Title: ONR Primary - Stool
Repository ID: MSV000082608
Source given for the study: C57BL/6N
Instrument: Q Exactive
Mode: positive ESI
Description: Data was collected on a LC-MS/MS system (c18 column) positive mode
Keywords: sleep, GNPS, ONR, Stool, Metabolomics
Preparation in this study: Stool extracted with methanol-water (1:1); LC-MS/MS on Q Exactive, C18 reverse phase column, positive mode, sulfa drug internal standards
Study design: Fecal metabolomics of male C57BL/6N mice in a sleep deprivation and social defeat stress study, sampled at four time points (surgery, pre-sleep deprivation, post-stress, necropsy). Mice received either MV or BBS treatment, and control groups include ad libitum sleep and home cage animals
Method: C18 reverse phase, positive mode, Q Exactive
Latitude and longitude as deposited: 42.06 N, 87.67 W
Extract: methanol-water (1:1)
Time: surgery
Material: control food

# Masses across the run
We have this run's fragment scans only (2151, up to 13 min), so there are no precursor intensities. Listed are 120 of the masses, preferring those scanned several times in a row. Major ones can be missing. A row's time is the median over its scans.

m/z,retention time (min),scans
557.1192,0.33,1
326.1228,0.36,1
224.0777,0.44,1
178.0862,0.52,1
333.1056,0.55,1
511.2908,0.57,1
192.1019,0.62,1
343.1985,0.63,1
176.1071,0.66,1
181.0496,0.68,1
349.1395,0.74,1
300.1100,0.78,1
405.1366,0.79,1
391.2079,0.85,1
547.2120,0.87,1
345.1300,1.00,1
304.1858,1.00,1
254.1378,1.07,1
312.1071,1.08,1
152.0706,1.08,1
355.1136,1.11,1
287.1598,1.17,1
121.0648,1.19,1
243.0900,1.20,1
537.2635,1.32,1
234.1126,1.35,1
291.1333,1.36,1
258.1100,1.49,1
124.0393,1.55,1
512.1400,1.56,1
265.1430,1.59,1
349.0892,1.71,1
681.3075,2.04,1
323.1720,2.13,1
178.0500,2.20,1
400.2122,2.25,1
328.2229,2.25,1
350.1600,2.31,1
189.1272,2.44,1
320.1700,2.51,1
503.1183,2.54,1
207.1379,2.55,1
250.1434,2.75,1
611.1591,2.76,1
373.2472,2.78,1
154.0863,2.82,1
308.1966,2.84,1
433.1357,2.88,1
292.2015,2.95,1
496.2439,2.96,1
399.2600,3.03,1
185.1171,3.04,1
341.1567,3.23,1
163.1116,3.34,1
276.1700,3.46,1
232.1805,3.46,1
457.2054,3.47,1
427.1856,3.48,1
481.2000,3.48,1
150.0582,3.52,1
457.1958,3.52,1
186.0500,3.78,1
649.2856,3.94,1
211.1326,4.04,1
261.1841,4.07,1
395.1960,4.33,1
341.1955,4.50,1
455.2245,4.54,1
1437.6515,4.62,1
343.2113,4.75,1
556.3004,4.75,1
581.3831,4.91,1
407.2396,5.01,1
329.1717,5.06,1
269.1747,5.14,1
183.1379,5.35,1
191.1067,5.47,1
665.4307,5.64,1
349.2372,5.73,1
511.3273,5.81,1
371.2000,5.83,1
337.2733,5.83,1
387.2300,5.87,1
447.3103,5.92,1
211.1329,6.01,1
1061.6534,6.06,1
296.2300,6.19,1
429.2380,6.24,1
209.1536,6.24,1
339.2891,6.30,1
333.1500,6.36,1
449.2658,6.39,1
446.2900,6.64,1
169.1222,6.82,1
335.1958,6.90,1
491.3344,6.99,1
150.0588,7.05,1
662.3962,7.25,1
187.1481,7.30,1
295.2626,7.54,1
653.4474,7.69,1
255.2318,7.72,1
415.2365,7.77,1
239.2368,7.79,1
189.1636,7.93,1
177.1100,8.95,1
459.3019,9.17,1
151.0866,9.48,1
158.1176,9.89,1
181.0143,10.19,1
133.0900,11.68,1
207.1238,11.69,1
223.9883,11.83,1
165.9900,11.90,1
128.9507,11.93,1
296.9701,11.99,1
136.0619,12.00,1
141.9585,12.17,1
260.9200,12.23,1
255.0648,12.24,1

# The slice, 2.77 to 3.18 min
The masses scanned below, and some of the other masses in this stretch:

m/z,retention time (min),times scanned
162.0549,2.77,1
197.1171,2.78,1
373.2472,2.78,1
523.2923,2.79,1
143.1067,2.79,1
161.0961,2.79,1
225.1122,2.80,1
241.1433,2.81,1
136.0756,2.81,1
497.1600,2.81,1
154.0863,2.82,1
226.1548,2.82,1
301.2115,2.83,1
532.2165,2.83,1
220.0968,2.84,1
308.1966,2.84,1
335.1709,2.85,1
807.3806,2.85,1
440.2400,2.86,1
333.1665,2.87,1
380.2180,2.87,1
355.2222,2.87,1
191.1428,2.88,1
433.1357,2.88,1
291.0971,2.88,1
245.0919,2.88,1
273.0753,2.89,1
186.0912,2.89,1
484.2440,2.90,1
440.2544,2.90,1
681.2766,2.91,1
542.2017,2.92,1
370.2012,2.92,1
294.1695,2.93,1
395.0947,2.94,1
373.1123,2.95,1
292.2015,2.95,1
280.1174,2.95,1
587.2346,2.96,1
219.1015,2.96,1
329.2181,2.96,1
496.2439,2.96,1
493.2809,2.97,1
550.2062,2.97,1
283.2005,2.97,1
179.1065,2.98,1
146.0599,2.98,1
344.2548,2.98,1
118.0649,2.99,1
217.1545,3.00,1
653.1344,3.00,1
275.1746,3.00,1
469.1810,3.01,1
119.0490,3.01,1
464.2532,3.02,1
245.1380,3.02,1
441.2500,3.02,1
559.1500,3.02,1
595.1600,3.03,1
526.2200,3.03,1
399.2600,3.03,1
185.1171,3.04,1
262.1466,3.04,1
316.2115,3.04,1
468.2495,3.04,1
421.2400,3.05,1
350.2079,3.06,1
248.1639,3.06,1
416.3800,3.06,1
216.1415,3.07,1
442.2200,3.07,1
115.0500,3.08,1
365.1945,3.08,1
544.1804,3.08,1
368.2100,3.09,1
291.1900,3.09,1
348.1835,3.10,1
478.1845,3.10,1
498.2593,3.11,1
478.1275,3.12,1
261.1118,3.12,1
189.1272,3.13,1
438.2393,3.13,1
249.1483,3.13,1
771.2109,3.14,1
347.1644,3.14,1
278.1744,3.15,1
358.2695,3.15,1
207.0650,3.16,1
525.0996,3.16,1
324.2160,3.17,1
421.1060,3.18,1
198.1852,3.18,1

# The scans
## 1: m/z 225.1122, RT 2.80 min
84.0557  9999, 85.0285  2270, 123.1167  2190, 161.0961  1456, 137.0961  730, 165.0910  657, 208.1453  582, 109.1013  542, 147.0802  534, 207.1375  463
Ion C12H17O4+, likely [M+H]+ of C12H16O4; structure open.

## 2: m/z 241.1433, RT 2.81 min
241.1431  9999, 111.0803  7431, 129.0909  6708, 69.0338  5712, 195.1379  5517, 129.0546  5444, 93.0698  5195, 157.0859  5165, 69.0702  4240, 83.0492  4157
Losses from the precursor: CH2O2 to 195.1379. Low-mass fragments fit 157.0859 C8H13O3+, 129.0909 C7H13O2+, 129.0546 C6H9O3+, 111.0803 C7H11O+, 93.0698 C7H9+, 83.0492 C5H7O+, 69.0702 C5H9+, 69.0338 C4H5O+.

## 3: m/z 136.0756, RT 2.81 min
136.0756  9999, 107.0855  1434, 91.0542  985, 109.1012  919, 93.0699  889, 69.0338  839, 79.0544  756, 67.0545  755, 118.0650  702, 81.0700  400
Ion formula C8H10NO+; adduct and structure open.
Peaks:
- 67.0545 C5H7+ (loss of C3H3NO)
- 69.0338 C4H5O+ (loss of C4H5N)
- 79.0544 C6H7+ (loss of C2H3NO)
- 81.0700 C6H9+ (loss of C2HNO)
- 91.0542 C7H7+ (loss of CH3NO)
- 93.0699 C7H9+ (loss of HNCO)
- 118.0650 C8H8N+ (loss of H2O)
- 136.0756 C8H10NO+ precursor

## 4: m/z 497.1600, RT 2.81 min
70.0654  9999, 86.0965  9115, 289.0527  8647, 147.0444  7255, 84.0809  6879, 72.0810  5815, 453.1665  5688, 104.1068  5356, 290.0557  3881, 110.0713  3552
Low-mass fragments fit 110.0713 C5H8N3+, 104.1068 C5H14NO+, 86.0965 C5H12N+, 84.0809 C5H10N+, 72.0810 C4H10N+, 70.0654 C4H8N+.

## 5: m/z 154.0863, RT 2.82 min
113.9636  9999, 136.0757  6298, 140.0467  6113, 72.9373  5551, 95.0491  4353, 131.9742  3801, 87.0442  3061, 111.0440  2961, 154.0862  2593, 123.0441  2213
Ion formula C8H12NO2+; adduct and structure open. Another ion of the same compound would help confirm this.

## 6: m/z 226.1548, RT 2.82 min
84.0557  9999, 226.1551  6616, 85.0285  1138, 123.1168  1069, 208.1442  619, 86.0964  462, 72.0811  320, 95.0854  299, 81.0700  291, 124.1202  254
Ion formula probably C11H20N3O2+.
Peaks:
- 84.0557 C3H6N3+ (loss of C8H14O2)
- 85.0285 C4H5O2+ (loss of C7H15N3)
- 86.0964 C5H12N+ (loss of C6H8N2O2)
- 123.1168 C9H15+ (loss of C2H5N3O2)
- 208.1442 C11H18N3O+ (loss of H2O)
- 226.1551 C11H20N3O2+ precursor

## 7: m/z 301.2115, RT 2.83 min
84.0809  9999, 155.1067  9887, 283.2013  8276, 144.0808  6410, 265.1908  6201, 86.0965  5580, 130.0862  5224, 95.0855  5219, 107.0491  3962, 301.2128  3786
Ion formula probably C15H29N2O4+.
Structure candidates for C15H28N2O4 [M+H]+, most likely first:
- 6-amino-2-(8-oxononanoylamino)hexanoic acid, CC(=O)CCCCCCC(=O)NC(CCCCN)C(=O)O, p=8%
- 6-amino-2-(9-oxononanoylamino)hexanoic acid, NCCCCC(NC(=O)CCCCCCCC=O)C(=O)O, p=5%
- something else, p=87%
Peaks:
- 84.0809 C5H10N+
- 86.0965 C5H12N+
- 95.0855 C7H11+
- 107.0491 C7H7O+
- 130.0862 C6H12NO2+ (loss of C9H17NO2)
- 144.0808 C10H10N+
- 155.1067 C9H15O2+ (loss of C6H14N2O2)
- 265.1908 C15H25N2O2+ (loss of 2 H2O)
- 283.2013 C15H27N2O3+ (loss of H2O)
- 301.2128 C15H29N2O4+ precursor

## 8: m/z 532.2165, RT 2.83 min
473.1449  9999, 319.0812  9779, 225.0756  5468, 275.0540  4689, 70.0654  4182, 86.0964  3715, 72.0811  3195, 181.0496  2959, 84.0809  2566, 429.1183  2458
Ion formula probably C27H34NO10+.
Peaks:
- 70.0654 C4H8N+
- 72.0811 C4H10N+
- 84.0809 C5H10N+
- 86.0964 C5H12N+
- 181.0496 C9H9O4+
- 225.0756 C11H13O5+
- 275.0540 C14H11O6+
- 319.0812 C16H15O7+
- 429.1183 C22H21O9+ (loss of C5H13NO)
- 473.1449 C24H25O10+ (loss of C3H9N)

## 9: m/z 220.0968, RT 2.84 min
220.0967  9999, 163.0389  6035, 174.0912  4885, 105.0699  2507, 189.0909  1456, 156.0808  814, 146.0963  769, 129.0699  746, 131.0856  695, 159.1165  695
Ion formula C12H14NO3+; adduct and structure open.
Peaks:
- 105.0699 C8H9+ (loss of C4H5NO3)
- 129.0699 C10H9+ (loss of C2H5NO3)
- 131.0856 C10H11+ (loss of C2H3NO3)
- 146.0963 C10H12N+ (loss of C2H2O3)
- 156.0808 C11H10N+ (loss of CH2O2 + H2O)
- 163.0389 C9H7O3+ (loss of C3H7N)
- 174.0912 C11H12NO+ (loss of CH2O2)
- 220.0967 C12H14NO3+ precursor

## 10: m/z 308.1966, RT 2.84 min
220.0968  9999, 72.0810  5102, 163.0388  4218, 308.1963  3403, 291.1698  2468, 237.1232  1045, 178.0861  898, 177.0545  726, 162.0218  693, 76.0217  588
Ion formula C16H26N3O3+; adduct and structure open.
Peaks:
- 72.0810 C4H10N+
- 163.0388 C9H7O3+ (loss of C7H19N3)
- 177.0545 C10H9O3+ (loss of C6H17N3)
- 178.0861 C10H12NO2+ (loss of C6H14N2O)
- 220.0968 C12H14NO3+ (loss of C4H12N2)
- 237.1232 C12H17N2O3+ (loss of C4H9N)
- 291.1698 C16H23N2O3+ (loss of NH3)
- 308.1963 C16H26N3O3+ precursor

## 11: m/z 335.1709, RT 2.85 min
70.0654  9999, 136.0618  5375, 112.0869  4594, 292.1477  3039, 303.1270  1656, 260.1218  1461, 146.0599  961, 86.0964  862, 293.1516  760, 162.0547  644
Ion formula probably C16H23N4O4+.
Peaks:
- 70.0654 C4H8N+
- 86.0964 C5H12N+
- 112.0869 C5H10N3+
- 146.0599 C9H8NO+ (loss of C7H15N3O3)
- 162.0547 C9H8NO2+ (loss of C7H15N3O2)

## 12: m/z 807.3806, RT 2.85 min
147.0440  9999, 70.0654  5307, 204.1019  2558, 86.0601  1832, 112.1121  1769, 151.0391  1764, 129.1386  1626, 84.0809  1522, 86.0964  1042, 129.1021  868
Ion formula probably C42H55N4O12+.
Peaks:
- 70.0654 C4H8N+
- 84.0809 C5H10N+
- 86.0601 C4H8NO+
- 86.0964 C5H12N+
- 112.1121 C7H14N+
- 129.1021 C6H13N2O+
- 129.1386 C7H17N2+
- 147.0440 C9H7O2+
- 151.0391 C8H7O3+
- 204.1019 C12H14NO2+

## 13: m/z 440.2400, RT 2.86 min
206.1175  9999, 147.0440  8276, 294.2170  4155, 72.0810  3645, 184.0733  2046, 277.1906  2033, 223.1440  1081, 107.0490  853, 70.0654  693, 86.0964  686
Low-mass fragments fit 107.0490 C7H7O+, 86.0964 C5H12N+, 72.0810 C4H10N+, 70.0654 C4H8N+.

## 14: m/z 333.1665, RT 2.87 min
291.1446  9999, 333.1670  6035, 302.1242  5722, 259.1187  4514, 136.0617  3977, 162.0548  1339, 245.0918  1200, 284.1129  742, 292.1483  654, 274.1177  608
Ion formula probably C15H21N6O3+. This scan alone may not settle the call.
Peaks:
- 136.0617 C5H6N5+ (loss of C10H15NO3)
- 162.0548 C9H8NO2+ (loss of C6H13N5O)
- 245.0918 C13H13N2O3+ (loss of C2H8N4)
- 259.1187 C13H15N4O2+ (loss of C2H6N2O)
- 274.1177 C14H16N3O3+ (loss of CH5N3)
- 291.1446 C14H19N4O3+ (loss of CH2N2)
- 302.1242 C14H16N5O3+ (loss of CH5N)
- 333.1670 C15H21N6O3+ precursor

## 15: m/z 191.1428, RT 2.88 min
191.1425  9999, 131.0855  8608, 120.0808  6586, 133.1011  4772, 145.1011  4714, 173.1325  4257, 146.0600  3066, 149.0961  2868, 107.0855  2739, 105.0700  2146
Losses from the precursor: H2O to 173.1325, C3H6 to 149.0961, C2H6O to 145.1011. Low-mass fragments fit 173.1325 C13H17+, 149.0961 C10H13O+, 145.1011 C11H13+, 133.1011 C10H13+, 131.0855 C10H11+, 120.0808 C8H10N+, 107.0855 C8H11+, 105.0700 C8H9+.

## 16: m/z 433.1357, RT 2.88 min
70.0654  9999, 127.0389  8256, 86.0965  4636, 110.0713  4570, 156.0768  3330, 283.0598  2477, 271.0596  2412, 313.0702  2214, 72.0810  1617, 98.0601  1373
Ranked ion formulas (unconfirmed): C19H21N4O8+, score 0.29. Low-mass fragments fit 156.0768 C6H10N3O2+, 127.0389 C6H7O3+, 110.0713 C5H8N3+, 98.0601 C5H8NO+, 86.0965 C5H12N+, 72.0810 C4H10N+, 70.0654 C4H8N+.

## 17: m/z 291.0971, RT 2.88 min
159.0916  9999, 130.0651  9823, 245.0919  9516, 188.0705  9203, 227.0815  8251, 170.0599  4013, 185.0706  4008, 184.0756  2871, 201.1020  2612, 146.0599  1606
Tentatively Malonyltryptophan, O=C(O)CC(=O)NC(Cc1c[nH]c2ccccc12)C(=O)O (C14H14N2O5, [M+H]+). Class: Carboxylic acids and derivatives.
Structure candidates for C14H14N2O5 [M+H]+, most likely first:
- Malonyltryptophan, O=C(O)CC(=O)NC(Cc1c[nH]c2ccccc12)C(=O)O, p=68%
- something else, p=32%
Peaks:
- 130.0651 C9H8N+ (loss of C5H7NO5)
- 146.0599 C9H8NO+ (loss of C5H7NO4)
- 159.0916 C10H11N2+ (loss of C4H4O5)
- 170.0599 C11H8NO+ (loss of C3H7NO4)
- 184.0756 C12H10NO+ (loss of C2H5NO4)
- 185.0706 C11H9N2O+ (loss of C3H6O4)
- 188.0705 C11H10NO2+ (loss of C3H5NO3)
- 201.1020 C12H13N2O+ (loss of C2H2O4)
- 227.0815 C13H11N2O2+ (loss of CH2O2 + H2O)
- 245.0919 C13H13N2O3+ (loss of CH2O2)

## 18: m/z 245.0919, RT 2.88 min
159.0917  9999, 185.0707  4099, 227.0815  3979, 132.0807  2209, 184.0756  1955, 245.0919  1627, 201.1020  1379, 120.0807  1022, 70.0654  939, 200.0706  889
Ion formula C13H13N2O3+; adduct and structure open.
Peaks:
- 70.0654 C4H8N+ (loss of C9H5NO3)
- 120.0807 C8H10N+ (loss of C5H3NO3)
- 132.0807 C9H10N+ (loss of C4H3NO3)
- 159.0917 C10H11N2+ (loss of C3H2O3)
- 184.0756 C12H10NO+ (loss of CH3NO2)
- 185.0707 C11H9N2O+ (loss of C2H4O2)
- 200.0706 C12H10NO2+ (loss of CH3NO)
- 201.1020 C12H13N2O+ (loss of CO2)
- 227.0815 C13H11N2O2+ (loss of H2O)
- 245.0919 C13H13N2O3+ precursor

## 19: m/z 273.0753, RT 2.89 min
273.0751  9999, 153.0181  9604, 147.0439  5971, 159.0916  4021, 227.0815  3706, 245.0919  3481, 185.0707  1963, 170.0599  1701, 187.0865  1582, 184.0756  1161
[M+H]+ of C15H12O5; probably naringenin, O=C1CC(c2ccc(O)cc2)Oc2cc(O)cc(O)c21 or a near isomer.

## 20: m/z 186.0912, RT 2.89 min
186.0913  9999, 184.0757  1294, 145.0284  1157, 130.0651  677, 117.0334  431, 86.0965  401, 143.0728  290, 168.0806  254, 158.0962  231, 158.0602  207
Losses from the precursor: H2O to 168.0806, CO to 158.0962, C2H4 to 158.0602. Low-mass fragments fit 158.0962 C11H12N+, 130.0651 C9H8N+.

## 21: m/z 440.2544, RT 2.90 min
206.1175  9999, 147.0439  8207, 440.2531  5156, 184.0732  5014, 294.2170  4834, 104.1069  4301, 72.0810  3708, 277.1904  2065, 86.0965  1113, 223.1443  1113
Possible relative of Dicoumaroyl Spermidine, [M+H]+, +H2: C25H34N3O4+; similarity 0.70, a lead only. Ranked ion formulas (unconfirmed): C25H34N3O4+, score 0.89. The first would be C25H33N3O4 as [M+H]+. Under C25H34N3O4+: fragments: 294.2170 C16H28N3O2+, 277.1904 C16H25N2O2+, 223.1443 C12H19N2O2+, 206.1175 C12H16NO2+, 147.0439 C9H7O2+, 104.1069 C5H14NO+, 86.0965 C5H12N+, 72.0810 C4H10N+.

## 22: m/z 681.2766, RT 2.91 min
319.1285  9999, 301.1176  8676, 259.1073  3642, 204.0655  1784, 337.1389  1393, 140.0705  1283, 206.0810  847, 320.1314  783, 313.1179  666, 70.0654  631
Low-mass fragments fit 140.0705 C7H10NO2+, 70.0654 C4H8N+.

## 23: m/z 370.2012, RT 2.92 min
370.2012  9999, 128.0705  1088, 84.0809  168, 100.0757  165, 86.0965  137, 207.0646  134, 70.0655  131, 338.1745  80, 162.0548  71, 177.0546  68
Ion formula probably C22H28NO4+. Another ion of the same compound would help confirm this.
Peaks:
- 70.0655 C4H8N+
- 84.0809 C5H10N+
- 86.0965 C5H12N+
- 100.0757 C5H10NO+
- 128.0705 C6H10NO2+
- 162.0548 C9H8NO2+
- 177.0546 C10H9O3+ (loss of C12H19NO)
- 207.0646 C11H11O4+ (loss of C11H17N)
- 338.1745 C21H24NO3+ (loss of CH4O)
- 370.2012 C22H28NO4+ precursor

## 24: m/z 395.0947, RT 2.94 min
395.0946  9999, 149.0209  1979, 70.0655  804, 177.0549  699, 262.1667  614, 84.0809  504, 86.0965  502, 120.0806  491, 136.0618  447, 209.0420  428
Low-mass fragments fit 136.0618 C5H6N5+, 120.0806 C8H10N+, 86.0965 C5H12N+, 84.0809 C5H10N+, 70.0655 C4H8N+.

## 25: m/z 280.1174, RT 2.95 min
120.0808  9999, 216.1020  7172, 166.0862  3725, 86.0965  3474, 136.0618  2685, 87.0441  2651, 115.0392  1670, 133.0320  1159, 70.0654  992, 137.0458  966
Tentatively 5-[[(1S)-1-carboxy-2-phenylethyl]amino]-5-oxopentanoic acid, O=C(O)CCCC(=O)NC(Cc1ccccc1)C(=O)O or a related isomer (C14H17NO5, [M+H]+).
Structure candidates for C14H17NO5 [M+H]+, most likely first:
- 5-[[(1S)-1-carboxy-2-phenylethyl]amino]-5-oxopentanoic acid, O=C(O)CCCC(=O)NC(Cc1ccccc1)C(=O)O, p=40%
- something else, p=60%
Peaks:
- 70.0654 C4H8N+
- 86.0965 C5H12N+ (loss of C9H6O5)
- 87.0441 C4H7O2+ (loss of C10H11NO3)
- 115.0392 C5H7O3+ (loss of C9H11NO2)
- 120.0808 C8H10N+ (loss of C6H8O5)
- 166.0862 C9H12NO2+ (loss of C5H6O3)
- 216.1020 C13H14NO2+ (loss of CH2O2 + H2O)

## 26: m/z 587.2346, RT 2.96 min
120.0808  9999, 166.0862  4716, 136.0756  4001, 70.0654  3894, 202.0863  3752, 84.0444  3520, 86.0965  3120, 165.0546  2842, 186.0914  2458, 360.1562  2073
Ion C28H35N4O10+, likely [M+H]+ of C28H34N4O10; structure open.
Peaks:
- 70.0654 C4H8N+
- 84.0444 C4H6NO+
- 86.0965 C5H12N+
- 120.0808 C8H10N+
- 136.0756 C8H10NO+
- 165.0546 C9H9O3+
- 166.0862 C9H12NO2+
- 186.0914 C12H12NO+
- 202.0863 C12H12NO2+
- 360.1562 C18H22N3O5+

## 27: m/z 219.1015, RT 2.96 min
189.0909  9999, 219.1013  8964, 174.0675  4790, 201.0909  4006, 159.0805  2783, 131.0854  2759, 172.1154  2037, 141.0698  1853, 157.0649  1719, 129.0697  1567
Ion formula C13H15O3+; adduct and structure open.
Peaks:
- 129.0697 C10H9+ (loss of C3H6O3)
- 131.0854 C10H11+ (loss of C3H4O3)
- 141.0698 C11H9+ (loss of C2H6O3)
- 157.0649 C11H9O+ (loss of C2H6O2)
- 159.0805 C11H11O+ (loss of C2H4O2)
- 174.0675 C11H10O2+•
- 189.0909 C12H13O2+ (loss of CH2O)
- 201.0909 C13H13O2+ (loss of H2O)
- 219.1013 C13H15O3+ precursor

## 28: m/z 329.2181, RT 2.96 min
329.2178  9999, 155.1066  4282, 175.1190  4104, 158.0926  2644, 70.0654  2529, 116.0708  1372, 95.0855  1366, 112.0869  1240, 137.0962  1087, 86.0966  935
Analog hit: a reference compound | CCCC=CC(=O)NC(CCCNC(=N)N)C(=O)O | [M+H]+ | delta +58.0419 | +C3H6O. Likely C15H28N4O4, observed as [M+H]+. The scaffold is a hypothesis.
Peaks:
- 70.0654 C4H8N+
- 86.0966 C5H12N+
- 112.0869 C5H10N3+
- 116.0708 C5H10NO2+
- 137.0962 C9H13O+ (loss of C6H16N4O3)
- 155.1066 C9H15O2+ (loss of C6H14N4O2)
- 158.0926 C6H12N3O2+ (loss of C9H17NO2)
- 175.1190 C6H15N4O2+ (loss of C9H14O2)
- 329.2178 C15H29N4O4+ precursor

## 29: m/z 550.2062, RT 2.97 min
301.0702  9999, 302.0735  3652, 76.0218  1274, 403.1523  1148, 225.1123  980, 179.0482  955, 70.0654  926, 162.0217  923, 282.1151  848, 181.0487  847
Ion C22H36N3O11S+, likely [M+H]+ of C22H35N3O11S; structure open. Class: Carboxylic acids and derivatives.
Peaks:
- 70.0654 C4H8N+
- 76.0218 C2H6NS+
- 162.0217 C5H8NO3S+
- 181.0487 C9H9O4+
- 225.1123 C12H17O4+
- 403.1523 C17H27N2O7S+ (loss of C5H9NO4)

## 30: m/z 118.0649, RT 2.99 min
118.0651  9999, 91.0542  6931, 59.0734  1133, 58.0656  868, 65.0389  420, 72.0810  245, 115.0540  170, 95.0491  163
Ion formula C8H8N+; adduct and structure open.
Peaks:
- 65.0389 C5H5+ (loss of C3H3N)
- 91.0542 C7H7+ (loss of HCN)
- 118.0651 C8H8N+ precursor

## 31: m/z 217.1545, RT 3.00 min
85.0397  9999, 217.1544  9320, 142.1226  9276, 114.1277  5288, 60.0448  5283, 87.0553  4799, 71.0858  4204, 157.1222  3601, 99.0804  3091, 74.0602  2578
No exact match. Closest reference: prima-1, O=C1C2CCN(CC2)C1(CO)CO ([M+NH4]+ 203.1390), shifted by +14.0157 (+CH2). Formula C10H17NO3, [M+NH4]+. Suggests one more CH2 (methylated form or homolog). The link is tentative.
Peaks:
- 60.0448 C2H6NO+ (loss of C8H15NO2)
- 71.0858 C5H11+ (loss of C5H10N2O3)
- 74.0602 C3H8NO+ (loss of C7H13NO2)
- 85.0397 C3H5N2O+ (loss of C7H16O2)
- 87.0553 C3H7N2O+ (loss of C7H14O2)
- 99.0804 C6H11O+ (loss of C4H10N2O2)
- 114.1277 C7H16N+ (loss of C3H5NO3)
- 142.1226 C8H16NO+ (loss of C2H5NO2)
- 157.1222 C9H17O2+ (loss of CH4N2O)
- 217.1544 C10H21N2O3+ precursor

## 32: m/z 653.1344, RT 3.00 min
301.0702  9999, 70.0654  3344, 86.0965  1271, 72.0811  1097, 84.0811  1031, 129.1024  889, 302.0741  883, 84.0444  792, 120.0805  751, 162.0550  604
Ranked ion formulas (unconfirmed): C20H33N2O20S+, score 0.14. Low-mass fragments fit 129.1024 C6H13N2O+, 120.0805 C8H10N+, 86.0965 C5H12N+, 84.0811 C5H10N+, 84.0444 C4H6NO+, 72.0811 C4H10N+, 70.0654 C4H8N+.

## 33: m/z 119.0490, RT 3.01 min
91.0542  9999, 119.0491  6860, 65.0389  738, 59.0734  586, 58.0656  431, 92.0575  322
Ion formula C8H7O+; adduct and structure open.
Peaks:
- 65.0389 C5H5+ (loss of C3H2O)
- 91.0542 C7H7+ (loss of CO)
- 119.0491 C8H7O+ precursor

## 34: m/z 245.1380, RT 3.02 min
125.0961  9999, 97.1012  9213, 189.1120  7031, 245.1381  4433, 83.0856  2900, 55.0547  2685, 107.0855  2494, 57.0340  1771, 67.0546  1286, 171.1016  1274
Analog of Diethyl 2-methyl-3-oxosuccinate (CCOC(=O)C(=O)C(C)C(=O)OCC); mass difference +42.0470, +C3H6. So [M+H]+ of C12H20O5. The formula is firmer than the structure.
Peaks:
- 55.0547 C4H7+ (loss of C8H14O5)
- 57.0340 C3H5O+ (loss of C9H16O4)
- 67.0546 C5H7+ (loss of C7H14O5)
- 83.0856 C6H11+ (loss of C6H10O5)
- 97.1012 C7H13+ (loss of C5H8O5)
- 107.0855 C8H11+ (loss of C4H10O5)
- 125.0961 C8H13O+ (loss of C4H8O4)
- 171.1016 C9H15O3+ (loss of C3H6O2)
- 189.1120 C9H17O4+ (loss of C3H4O)
- 245.1381 C12H21O5+ precursor

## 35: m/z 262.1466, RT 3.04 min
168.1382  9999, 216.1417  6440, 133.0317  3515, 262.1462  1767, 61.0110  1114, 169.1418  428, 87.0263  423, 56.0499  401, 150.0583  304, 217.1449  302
Ion C12H24NO3S+, likely [M+H]+ of C12H23NO3S; structure open.
Structure candidates for C12H23NO3S [M+H]+, most likely first:
- CCCCCC(=O)CNC(CCSC)C(=O)O (in silico), p=21%
- something else, p=79%
Peaks:
- 56.0499 C3H6N+
- 61.0110 C2H5S+
- 87.0263 C4H7S+ (loss of C8H17NO3)
- 133.0317 C5H9O2S+ (loss of C7H15NO)
- 168.1382 C10H18NO+ (loss of C2H6O2S)
- 216.1417 C11H22NOS+ (loss of CH2O2)
- 262.1462 C12H24NO3S+ precursor

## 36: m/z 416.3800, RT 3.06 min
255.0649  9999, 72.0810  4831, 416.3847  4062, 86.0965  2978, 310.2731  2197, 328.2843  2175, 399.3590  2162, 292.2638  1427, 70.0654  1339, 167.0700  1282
Low-mass fragments fit 86.0965 C5H12N+, 72.0810 C4H10N+, 70.0654 C4H8N+.

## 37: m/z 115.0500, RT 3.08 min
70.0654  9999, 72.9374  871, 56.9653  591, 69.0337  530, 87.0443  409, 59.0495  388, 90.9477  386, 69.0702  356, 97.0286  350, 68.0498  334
Ion formula probably C4H7N2O2+. The call may need more than this one scan. Much of the strong signal is not assigned to this ion.

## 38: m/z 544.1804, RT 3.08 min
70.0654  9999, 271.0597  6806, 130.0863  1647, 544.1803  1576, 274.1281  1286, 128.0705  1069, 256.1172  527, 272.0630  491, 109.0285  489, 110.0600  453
Ion formula C27H30NO11+; adduct and structure open.
Peaks:
- 70.0654 C4H8N+
- 109.0285 C6H5O2+
- 110.0600 C6H8NO+
- 128.0705 C6H10NO2+
- 130.0863 C6H12NO2+
- 256.1172 C12H18NO5+
- 271.0597 C15H11O5+
- 274.1281 C12H20NO6+
- 544.1803 C27H30NO11+ precursor

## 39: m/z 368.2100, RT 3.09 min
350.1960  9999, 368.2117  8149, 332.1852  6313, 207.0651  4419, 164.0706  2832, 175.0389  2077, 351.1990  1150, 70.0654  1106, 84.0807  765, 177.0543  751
Low-mass fragments fit 84.0807 C5H10N+, 70.0654 C4H8N+.

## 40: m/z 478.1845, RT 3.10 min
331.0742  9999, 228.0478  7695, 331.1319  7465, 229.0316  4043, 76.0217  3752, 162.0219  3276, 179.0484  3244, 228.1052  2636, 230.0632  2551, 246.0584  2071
Ion C19H32N3O9S+, likely [M+H]+ of C19H31N3O9S; structure open. Class: Carboxylic acids and derivatives.
Structure candidates for C19H31N3O9S [M+H]+, most likely first:
- CCCCCC(=O)CC(SCC(NC(=O)CCC(N)C(=O)O)C(=O)NCC(=O)O)C(=O)O (in silico), p=6%
- CCCCCC(=O)C(CC(=O)O)SCC(NC(=O)CCC(N)C(=O)O)C(=O)NCC(=O)O (in silico), p=4%
- something else, p=90%
Peaks:
- 76.0217 C2H6NS+
- 162.0219 C5H8NO3S+
- 228.0478 C13H10NOS+
- 228.1052 C11H18NO2S+
- 229.0316 C13H9O2S+
- 230.0632 C13H12NOS+
- 246.0584 C13H12NO2S+
- 331.0742 C16H15N2O4S+
- 331.1319 C14H23N2O5S+ (loss of C5H9NO4)

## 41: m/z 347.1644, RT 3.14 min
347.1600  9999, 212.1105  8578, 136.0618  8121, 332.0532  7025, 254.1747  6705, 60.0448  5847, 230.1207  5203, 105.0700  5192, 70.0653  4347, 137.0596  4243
Low-mass fragments fit 136.0618 C5H6N5+, 105.0700 C8H9+, 70.0653 C4H8N+, 60.0448 C2H6NO+.

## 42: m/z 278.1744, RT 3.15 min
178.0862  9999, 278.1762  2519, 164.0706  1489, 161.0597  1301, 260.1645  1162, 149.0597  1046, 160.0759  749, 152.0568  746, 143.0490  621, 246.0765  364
Ion formula C16H24NO3+; adduct and structure open.
Peaks:
- 143.0490 C10H7O+
- 149.0597 C9H9O2+ (loss of C7H15NO)
- 160.0759 C10H10NO+ (loss of C6H14O2)
- 161.0597 C10H9O2+ (loss of C6H15NO)
- 164.0706 C9H10NO2+ (loss of C7H14O)
- 178.0862 C10H12NO2+ (loss of C6H12O)
- 260.1645 C16H22NO2+ (loss of H2O)
- 278.1762 C16H24NO3+ precursor

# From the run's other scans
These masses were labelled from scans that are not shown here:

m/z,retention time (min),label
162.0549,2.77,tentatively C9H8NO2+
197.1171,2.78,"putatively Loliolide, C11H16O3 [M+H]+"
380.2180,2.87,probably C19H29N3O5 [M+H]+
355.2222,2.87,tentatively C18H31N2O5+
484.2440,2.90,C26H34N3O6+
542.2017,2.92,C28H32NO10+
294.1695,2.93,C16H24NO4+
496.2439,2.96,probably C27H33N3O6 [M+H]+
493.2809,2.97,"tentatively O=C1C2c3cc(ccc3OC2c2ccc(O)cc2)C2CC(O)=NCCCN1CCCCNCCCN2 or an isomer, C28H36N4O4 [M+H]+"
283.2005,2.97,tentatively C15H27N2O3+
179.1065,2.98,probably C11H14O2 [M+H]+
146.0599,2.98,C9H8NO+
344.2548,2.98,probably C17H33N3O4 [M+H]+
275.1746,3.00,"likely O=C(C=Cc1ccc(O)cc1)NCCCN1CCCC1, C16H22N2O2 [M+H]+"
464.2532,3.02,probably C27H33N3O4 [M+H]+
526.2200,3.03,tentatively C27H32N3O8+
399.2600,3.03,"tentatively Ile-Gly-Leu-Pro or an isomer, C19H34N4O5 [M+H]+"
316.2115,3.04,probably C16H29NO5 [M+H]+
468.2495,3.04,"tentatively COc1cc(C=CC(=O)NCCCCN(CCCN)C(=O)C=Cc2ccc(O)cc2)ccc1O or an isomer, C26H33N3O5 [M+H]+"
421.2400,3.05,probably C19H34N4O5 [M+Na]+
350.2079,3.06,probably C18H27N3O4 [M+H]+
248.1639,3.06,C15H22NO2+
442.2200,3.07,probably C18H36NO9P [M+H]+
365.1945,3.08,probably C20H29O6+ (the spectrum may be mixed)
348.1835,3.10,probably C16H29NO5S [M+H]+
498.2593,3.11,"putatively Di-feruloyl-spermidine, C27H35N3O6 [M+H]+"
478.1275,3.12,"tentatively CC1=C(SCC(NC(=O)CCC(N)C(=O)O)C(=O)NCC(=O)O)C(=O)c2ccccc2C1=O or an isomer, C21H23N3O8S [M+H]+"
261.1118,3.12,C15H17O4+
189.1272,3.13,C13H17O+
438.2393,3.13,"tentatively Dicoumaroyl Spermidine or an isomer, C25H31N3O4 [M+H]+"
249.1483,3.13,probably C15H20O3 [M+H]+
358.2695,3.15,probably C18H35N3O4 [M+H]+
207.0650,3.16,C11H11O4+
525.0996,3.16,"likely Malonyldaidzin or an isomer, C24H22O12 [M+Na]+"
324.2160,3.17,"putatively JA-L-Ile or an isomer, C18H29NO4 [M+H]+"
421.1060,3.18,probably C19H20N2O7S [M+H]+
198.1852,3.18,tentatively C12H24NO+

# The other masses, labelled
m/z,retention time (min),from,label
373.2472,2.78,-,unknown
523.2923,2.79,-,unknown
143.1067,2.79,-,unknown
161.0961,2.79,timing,probably [M+H-2H2O]+ of the molecule that gives 197.1171 (putatively Loliolide)
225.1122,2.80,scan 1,probably C12H16O4 [M+H]+
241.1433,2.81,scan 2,unknown
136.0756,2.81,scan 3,C8H10NO+
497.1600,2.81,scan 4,unknown
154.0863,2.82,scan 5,probably C8H12NO2+
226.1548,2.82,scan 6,tentatively C11H20N3O2+
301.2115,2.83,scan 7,tentatively C15H29N2O4+
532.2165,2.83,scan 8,tentatively C27H34NO10+
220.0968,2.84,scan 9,C12H14NO3+
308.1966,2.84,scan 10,C16H26N3O3+
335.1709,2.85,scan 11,tentatively C16H23N4O4+
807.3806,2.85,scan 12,tentatively C42H55N4O12+
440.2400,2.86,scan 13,unknown
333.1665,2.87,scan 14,tentatively C15H21N6O3+
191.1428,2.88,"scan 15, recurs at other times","unknown (perhaps background, or a peak's tail)"
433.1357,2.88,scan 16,unknown
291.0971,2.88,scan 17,"tentatively Malonyltryptophan, C14H14N2O5 [M+H]+"
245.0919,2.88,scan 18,C13H13N2O3+
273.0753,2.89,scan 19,"likely naringenin or an isomer, C15H12O5 [M+H]+"
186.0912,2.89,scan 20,unknown
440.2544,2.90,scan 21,unknown
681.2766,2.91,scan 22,unknown
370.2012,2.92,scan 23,tentatively C22H28NO4+
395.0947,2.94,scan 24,unknown
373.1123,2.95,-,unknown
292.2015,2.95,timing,probably [M+NH4]+ of the molecule that gives 275.1746 (likely O=C(C=Cc1ccc(O)cc1)NCCCN1CCCC1)
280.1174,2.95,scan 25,"tentatively 5-[[(1S)-1-carboxy-2-phenylethyl]amino]-5-oxopentanoic acid or an isomer, C14H17NO5 [M+H]+"
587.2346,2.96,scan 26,probably C28H34N4O10 [M+H]+
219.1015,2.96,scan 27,C13H15O3+
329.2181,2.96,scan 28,probably C15H28N4O4 [M+H]+
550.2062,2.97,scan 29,probably C22H35N3O11S [M+H]+
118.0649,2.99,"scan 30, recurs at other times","C8H8N+ (perhaps background, or a peak's tail)"
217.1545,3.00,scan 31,probably C10H17NO3 [M+NH4]+
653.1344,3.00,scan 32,unknown
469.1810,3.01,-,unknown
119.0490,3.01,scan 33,C8H7O+
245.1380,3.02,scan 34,probably C12H20O5 [M+H]+
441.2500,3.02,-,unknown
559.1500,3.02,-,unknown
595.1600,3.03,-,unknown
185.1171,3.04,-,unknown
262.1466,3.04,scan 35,probably C12H23NO3S [M+H]+
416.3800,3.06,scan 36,unknown
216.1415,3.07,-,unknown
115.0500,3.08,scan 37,tentatively C4H7N2O2+ (the spectrum may be mixed)
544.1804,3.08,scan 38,C27H30NO11+
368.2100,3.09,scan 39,unknown
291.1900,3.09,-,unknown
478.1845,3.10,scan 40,probably C19H31N3O9S [M+H]+
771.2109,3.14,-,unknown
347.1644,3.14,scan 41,unknown
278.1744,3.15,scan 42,C16H24NO3+

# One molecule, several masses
- At 2.78 min, 2 masses probably come from one molecule, putatively Loliolide (C11H16O3): 197.1171 [M+H]+ and 161.0961 [M+H-2H2O]+.
- At 3.00 min, 2 masses probably come from one molecule, likely O=C(C=Cc1ccc(O)cc1)NCCCN1CCCC1 (C16H22N2O2): 275.1746 [M+H]+ and 292.2015 [M+NH4]+.